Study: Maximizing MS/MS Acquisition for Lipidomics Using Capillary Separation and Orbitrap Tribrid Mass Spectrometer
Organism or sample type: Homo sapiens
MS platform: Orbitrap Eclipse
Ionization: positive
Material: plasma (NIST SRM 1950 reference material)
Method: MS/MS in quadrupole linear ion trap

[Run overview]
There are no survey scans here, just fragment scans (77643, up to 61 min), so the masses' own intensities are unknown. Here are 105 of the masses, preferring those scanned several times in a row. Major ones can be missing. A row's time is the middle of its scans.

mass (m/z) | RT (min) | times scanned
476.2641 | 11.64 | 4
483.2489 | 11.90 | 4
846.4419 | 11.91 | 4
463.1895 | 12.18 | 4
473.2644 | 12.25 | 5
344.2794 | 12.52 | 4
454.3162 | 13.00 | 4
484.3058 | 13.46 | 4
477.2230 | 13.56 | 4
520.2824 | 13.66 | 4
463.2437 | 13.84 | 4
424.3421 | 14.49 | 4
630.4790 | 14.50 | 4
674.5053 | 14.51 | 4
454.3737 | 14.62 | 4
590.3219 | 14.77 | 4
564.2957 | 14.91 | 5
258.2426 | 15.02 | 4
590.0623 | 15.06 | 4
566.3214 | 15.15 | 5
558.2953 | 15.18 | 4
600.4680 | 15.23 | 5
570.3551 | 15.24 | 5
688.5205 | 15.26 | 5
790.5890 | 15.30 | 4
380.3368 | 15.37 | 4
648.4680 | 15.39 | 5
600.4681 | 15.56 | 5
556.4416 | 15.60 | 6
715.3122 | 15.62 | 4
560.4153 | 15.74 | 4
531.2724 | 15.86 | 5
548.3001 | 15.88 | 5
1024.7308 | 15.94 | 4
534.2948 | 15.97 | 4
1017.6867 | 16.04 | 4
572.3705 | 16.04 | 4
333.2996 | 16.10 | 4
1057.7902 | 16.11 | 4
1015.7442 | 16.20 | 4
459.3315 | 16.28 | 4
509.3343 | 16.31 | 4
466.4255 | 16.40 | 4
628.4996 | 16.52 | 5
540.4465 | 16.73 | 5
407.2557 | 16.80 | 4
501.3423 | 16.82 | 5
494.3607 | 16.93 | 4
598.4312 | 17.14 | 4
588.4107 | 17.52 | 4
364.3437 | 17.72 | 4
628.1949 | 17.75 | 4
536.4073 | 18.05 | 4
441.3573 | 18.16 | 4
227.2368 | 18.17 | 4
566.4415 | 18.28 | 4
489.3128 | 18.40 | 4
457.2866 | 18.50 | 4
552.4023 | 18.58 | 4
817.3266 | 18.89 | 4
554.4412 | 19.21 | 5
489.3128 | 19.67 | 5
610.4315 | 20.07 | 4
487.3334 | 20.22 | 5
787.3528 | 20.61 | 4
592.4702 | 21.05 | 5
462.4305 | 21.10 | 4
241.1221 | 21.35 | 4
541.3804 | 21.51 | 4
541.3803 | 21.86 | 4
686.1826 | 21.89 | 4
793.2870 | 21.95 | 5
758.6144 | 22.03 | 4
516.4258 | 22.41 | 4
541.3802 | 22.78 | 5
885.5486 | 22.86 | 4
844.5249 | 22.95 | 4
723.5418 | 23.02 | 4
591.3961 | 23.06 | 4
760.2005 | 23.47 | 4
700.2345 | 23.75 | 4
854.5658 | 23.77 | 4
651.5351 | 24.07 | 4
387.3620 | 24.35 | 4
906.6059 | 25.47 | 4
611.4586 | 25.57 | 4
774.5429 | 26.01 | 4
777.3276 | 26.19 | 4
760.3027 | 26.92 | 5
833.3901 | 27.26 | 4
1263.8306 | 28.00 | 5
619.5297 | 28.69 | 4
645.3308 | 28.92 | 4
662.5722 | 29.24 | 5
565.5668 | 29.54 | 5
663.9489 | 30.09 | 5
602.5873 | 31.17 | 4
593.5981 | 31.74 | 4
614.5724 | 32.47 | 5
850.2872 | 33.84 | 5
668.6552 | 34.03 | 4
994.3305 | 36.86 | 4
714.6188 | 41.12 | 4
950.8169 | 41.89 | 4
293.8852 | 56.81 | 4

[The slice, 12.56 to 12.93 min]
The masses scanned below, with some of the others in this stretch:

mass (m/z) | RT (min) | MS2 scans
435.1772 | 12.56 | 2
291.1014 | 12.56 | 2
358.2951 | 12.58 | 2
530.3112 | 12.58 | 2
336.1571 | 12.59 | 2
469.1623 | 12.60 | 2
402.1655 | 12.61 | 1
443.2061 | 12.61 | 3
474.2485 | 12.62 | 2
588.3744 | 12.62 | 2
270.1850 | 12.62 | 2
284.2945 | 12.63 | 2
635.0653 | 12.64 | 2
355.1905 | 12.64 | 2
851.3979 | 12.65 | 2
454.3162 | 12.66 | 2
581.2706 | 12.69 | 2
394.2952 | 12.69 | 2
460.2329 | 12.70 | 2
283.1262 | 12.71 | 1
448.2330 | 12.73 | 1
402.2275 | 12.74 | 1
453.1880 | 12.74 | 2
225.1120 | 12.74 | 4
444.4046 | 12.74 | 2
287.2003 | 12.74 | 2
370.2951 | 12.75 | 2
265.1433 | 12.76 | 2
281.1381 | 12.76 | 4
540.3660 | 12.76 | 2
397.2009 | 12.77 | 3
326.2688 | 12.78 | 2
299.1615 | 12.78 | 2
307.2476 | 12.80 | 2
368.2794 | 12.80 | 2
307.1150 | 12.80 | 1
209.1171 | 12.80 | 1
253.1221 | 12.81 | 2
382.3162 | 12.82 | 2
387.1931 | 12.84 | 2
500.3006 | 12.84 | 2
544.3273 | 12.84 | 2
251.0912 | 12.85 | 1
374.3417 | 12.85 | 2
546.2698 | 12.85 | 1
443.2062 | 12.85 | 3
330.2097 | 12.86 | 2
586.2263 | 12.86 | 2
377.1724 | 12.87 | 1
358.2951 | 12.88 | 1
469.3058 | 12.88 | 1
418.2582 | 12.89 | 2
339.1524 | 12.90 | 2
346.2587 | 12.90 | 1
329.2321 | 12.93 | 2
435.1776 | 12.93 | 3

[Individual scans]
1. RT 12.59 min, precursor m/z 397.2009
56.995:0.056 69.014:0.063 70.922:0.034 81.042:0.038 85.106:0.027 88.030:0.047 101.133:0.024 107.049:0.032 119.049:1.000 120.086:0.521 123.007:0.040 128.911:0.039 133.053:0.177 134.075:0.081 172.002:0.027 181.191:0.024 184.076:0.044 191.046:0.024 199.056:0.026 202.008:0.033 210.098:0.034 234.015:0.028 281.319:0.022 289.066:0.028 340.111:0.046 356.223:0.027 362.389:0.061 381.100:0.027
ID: Tentative composition C24H29O5+. Estimated probability 0.62.
Annotated peaks:
119.049: C8H7O+

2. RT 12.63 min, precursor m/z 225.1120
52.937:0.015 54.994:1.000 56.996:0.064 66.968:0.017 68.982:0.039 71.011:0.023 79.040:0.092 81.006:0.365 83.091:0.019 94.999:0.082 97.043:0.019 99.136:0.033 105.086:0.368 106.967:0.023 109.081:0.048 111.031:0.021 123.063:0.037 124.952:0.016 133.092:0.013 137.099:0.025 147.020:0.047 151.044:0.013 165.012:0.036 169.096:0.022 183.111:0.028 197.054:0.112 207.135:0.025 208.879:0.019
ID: The ion is C12H17O4+. This scan alone may not settle the call. Much of the strong signal is not assigned to this ion.

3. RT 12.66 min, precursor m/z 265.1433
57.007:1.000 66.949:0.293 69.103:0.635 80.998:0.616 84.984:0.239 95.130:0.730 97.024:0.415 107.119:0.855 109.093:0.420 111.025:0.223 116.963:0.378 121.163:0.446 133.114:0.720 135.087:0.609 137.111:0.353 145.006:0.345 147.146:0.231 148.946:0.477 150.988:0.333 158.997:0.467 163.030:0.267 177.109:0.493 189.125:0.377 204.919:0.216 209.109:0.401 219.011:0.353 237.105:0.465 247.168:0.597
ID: Tentative composition C15H21O4+.

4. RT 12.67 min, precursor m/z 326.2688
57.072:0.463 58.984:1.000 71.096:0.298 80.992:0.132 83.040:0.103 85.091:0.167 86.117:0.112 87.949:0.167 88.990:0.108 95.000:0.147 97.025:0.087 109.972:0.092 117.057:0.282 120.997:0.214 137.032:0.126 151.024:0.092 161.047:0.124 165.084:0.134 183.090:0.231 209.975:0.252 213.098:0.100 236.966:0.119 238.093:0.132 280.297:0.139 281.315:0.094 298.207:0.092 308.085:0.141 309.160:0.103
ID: Tentative composition C19H36NO3+. Much of the strong signal is not assigned to this ion.

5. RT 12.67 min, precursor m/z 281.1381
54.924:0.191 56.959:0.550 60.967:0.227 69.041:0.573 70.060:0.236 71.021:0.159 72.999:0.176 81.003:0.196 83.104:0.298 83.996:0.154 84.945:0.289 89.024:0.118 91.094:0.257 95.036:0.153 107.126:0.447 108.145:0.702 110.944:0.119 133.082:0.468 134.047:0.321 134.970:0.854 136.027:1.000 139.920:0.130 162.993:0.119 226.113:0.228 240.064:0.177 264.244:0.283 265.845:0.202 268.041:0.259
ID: The ion is C15H21O5+. This scan alone may not settle the call. Much of the strong signal is not assigned to this ion.

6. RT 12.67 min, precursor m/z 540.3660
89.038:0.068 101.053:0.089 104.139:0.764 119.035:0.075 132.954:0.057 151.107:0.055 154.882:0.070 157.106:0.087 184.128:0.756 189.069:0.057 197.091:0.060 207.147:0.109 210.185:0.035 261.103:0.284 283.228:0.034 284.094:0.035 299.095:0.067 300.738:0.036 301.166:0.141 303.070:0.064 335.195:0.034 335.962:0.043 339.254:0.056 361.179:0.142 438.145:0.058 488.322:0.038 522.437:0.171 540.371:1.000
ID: No annotation.

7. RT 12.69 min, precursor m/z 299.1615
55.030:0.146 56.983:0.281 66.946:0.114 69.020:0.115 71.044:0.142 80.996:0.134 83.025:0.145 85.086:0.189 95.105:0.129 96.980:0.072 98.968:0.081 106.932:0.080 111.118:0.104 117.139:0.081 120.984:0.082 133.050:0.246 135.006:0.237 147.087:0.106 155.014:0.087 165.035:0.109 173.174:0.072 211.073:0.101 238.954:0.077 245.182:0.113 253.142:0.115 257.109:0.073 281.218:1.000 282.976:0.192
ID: The ion is C17H24NaO3+. Another ion of the same compound would help confirm this.

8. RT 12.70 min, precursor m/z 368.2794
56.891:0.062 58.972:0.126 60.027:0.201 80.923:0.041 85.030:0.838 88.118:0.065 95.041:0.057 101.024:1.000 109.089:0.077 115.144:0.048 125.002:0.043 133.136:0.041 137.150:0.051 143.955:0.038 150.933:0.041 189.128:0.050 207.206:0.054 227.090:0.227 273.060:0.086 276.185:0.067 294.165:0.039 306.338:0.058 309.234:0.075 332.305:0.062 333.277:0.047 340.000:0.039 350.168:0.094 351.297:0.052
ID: Tentative composition C21H38NO4+.

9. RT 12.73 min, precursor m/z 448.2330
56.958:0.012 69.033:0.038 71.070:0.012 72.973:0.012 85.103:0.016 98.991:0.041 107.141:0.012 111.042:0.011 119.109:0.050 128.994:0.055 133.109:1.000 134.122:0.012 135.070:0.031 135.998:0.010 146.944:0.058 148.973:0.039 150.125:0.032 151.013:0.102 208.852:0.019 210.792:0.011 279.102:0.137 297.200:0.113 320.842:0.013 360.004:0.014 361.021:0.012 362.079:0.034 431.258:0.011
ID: The ion is C24H34NO7+. This scan alone may not settle the call. Estimated probability 0.97.

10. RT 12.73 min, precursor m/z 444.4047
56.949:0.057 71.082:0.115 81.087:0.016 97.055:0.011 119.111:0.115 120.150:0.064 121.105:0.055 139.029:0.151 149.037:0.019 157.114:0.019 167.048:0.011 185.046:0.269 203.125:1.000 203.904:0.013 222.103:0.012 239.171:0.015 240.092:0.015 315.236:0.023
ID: Likely formula C26H50O4 ([M+NH4]+, ion C26H54NO4+). Much of the strong signal is not assigned to this ion.

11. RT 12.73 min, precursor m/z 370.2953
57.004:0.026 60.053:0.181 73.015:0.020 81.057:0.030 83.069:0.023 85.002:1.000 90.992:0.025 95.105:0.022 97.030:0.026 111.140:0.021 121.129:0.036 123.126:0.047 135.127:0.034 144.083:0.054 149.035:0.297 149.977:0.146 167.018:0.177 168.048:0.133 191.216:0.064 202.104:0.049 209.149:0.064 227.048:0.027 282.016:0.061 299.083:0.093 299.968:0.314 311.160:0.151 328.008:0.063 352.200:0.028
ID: The ion is C21H40NO4+. This scan alone may not settle the call. Much of the strong signal is not assigned to this ion.

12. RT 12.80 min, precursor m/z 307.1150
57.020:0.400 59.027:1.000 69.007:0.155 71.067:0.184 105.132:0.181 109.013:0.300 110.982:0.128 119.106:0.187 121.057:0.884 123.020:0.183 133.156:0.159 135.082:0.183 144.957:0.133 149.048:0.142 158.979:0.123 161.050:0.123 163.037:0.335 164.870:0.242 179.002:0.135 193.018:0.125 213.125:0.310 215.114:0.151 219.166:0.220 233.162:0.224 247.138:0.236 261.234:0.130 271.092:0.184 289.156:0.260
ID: Tentative composition C14H20NaO6+. Another ion of the same compound would help confirm this.

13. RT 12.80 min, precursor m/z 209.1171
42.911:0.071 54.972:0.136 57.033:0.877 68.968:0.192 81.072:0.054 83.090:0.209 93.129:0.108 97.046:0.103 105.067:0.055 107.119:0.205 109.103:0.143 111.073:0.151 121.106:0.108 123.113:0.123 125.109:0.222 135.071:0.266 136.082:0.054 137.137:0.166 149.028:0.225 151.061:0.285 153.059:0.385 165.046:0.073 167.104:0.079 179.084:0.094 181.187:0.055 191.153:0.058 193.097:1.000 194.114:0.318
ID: Tentative composition C12H17O3+.

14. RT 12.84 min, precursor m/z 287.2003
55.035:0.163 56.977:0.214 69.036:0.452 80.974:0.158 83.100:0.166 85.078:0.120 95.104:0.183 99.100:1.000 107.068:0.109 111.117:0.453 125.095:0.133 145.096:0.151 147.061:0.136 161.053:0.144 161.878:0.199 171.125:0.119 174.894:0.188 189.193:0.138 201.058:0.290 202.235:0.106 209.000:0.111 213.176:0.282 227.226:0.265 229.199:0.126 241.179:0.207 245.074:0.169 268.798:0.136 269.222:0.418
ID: Tentative composition C19H27O2+. The call may need more than this one scan. Much of the strong signal is not assigned to this ion.

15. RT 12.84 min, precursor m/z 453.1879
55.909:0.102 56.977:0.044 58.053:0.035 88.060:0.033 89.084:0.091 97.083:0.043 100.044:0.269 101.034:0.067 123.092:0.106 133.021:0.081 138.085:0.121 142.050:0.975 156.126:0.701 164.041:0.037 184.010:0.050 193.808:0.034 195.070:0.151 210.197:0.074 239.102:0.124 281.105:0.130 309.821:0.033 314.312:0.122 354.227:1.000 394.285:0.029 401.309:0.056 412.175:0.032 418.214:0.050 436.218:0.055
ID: Tentative composition C24H30NaO7+. Another ion of the same compound would help confirm this. Much of the strong signal is not assigned to this ion.

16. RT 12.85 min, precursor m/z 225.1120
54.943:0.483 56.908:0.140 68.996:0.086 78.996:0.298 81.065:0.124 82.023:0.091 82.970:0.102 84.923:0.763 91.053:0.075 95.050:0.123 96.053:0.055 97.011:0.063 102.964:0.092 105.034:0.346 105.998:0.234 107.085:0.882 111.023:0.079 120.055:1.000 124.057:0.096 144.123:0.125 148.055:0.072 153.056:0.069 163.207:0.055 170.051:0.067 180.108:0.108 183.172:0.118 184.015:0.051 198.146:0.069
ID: Tentative composition C12H17O4+. Much of the strong signal is not assigned to this ion.

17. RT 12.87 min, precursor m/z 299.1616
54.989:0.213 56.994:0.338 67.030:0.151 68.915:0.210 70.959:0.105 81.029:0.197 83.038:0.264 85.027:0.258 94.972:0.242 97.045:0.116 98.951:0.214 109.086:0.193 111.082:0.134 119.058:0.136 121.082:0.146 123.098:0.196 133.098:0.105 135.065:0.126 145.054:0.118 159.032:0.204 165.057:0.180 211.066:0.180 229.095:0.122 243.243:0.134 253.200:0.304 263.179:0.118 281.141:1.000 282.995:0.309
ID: Tentative composition C17H24NaO3+. Another ion of the same compound would help confirm this.

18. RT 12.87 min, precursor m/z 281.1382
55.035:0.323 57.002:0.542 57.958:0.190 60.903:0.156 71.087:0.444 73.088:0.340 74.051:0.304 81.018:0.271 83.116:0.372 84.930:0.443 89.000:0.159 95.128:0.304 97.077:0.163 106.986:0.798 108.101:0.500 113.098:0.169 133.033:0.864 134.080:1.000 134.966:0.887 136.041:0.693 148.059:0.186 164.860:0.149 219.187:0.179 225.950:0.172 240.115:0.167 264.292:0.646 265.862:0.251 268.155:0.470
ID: The ion is C15H21O5+. This scan alone may not settle the call. Much of the strong signal is not assigned to this ion.

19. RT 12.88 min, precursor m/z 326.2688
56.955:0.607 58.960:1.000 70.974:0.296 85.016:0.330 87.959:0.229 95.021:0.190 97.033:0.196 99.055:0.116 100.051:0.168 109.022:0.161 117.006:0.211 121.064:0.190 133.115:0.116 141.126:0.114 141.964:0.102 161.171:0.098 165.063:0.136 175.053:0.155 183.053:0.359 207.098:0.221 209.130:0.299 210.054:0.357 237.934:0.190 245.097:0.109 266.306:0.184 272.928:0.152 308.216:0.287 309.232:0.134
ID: Tentative composition C19H36NO3+. Much of the strong signal is not assigned to this ion.

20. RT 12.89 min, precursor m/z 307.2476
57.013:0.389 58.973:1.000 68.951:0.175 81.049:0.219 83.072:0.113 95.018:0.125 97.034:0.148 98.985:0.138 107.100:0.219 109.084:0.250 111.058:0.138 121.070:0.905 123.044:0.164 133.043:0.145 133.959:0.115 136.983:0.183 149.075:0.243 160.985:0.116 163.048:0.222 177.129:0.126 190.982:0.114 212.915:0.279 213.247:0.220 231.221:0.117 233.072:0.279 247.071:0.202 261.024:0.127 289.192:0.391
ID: Unknown.

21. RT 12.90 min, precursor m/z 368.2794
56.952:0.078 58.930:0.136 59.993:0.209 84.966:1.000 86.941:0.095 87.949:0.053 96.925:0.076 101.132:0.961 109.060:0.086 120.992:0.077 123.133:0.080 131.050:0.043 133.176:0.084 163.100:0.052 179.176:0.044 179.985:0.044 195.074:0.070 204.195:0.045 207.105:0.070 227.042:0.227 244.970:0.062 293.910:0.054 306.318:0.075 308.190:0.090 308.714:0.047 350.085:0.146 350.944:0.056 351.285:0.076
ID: Tentative composition C21H38NO4+.

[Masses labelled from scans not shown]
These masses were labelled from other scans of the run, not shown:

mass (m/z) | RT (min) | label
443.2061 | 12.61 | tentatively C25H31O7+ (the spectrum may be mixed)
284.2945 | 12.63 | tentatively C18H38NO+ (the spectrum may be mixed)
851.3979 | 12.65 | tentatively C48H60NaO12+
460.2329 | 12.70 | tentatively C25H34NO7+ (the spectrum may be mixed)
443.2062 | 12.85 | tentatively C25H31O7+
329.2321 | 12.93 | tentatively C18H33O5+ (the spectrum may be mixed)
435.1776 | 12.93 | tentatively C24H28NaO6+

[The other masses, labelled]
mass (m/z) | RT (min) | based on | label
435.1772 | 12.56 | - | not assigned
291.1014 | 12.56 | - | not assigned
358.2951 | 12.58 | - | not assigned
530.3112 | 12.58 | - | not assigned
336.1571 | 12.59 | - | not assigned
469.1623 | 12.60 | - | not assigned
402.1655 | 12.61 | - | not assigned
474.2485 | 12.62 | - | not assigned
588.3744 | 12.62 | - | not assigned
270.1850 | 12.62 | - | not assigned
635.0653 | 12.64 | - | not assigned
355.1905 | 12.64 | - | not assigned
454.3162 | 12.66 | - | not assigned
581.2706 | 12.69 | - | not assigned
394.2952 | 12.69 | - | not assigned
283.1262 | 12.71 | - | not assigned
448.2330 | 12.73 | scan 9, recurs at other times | probably C24H34NO7+ (perhaps background, or a peak's tail)
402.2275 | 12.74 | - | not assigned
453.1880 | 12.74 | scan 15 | tentatively C24H30NaO7+ (the spectrum may be mixed)
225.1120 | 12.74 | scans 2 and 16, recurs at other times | probably C12H17O4+ (the spectrum may be mixed) (perhaps background, or a peak's tail)
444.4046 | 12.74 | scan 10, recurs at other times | probably C26H50O4 [M+NH4]+ (the spectrum may be mixed) (perhaps background, or a peak's tail)
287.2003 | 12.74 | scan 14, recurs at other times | tentatively C19H27O2+ (the spectrum may be mixed) (perhaps background, or a peak's tail)
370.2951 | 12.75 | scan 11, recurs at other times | probably C21H40NO4+ (the spectrum may be mixed) (perhaps background, or a peak's tail)
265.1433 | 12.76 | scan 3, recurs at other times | tentatively C15H21O4+ (perhaps background, or a peak's tail)
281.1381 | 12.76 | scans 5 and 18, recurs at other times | probably C15H21O5+ (the spectrum may be mixed) (perhaps background, or a peak's tail)
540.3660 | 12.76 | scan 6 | not assigned
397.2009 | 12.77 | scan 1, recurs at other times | tentatively C24H29O5+ (perhaps background, or a peak's tail)
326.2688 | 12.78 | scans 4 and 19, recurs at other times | tentatively C19H36NO3+ (the spectrum may be mixed) (perhaps background, or a peak's tail)
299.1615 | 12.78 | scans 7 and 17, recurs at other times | probably C17H24NaO3+ (perhaps background, or a peak's tail)
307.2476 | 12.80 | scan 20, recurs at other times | not assigned (perhaps background, or a peak's tail)
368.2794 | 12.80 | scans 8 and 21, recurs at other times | tentatively C21H38NO4+ (perhaps background, or a peak's tail)
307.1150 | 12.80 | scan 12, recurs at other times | tentatively C14H20NaO6+ (perhaps background, or a peak's tail)
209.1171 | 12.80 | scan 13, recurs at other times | tentatively C12H17O3+ (perhaps background, or a peak's tail)
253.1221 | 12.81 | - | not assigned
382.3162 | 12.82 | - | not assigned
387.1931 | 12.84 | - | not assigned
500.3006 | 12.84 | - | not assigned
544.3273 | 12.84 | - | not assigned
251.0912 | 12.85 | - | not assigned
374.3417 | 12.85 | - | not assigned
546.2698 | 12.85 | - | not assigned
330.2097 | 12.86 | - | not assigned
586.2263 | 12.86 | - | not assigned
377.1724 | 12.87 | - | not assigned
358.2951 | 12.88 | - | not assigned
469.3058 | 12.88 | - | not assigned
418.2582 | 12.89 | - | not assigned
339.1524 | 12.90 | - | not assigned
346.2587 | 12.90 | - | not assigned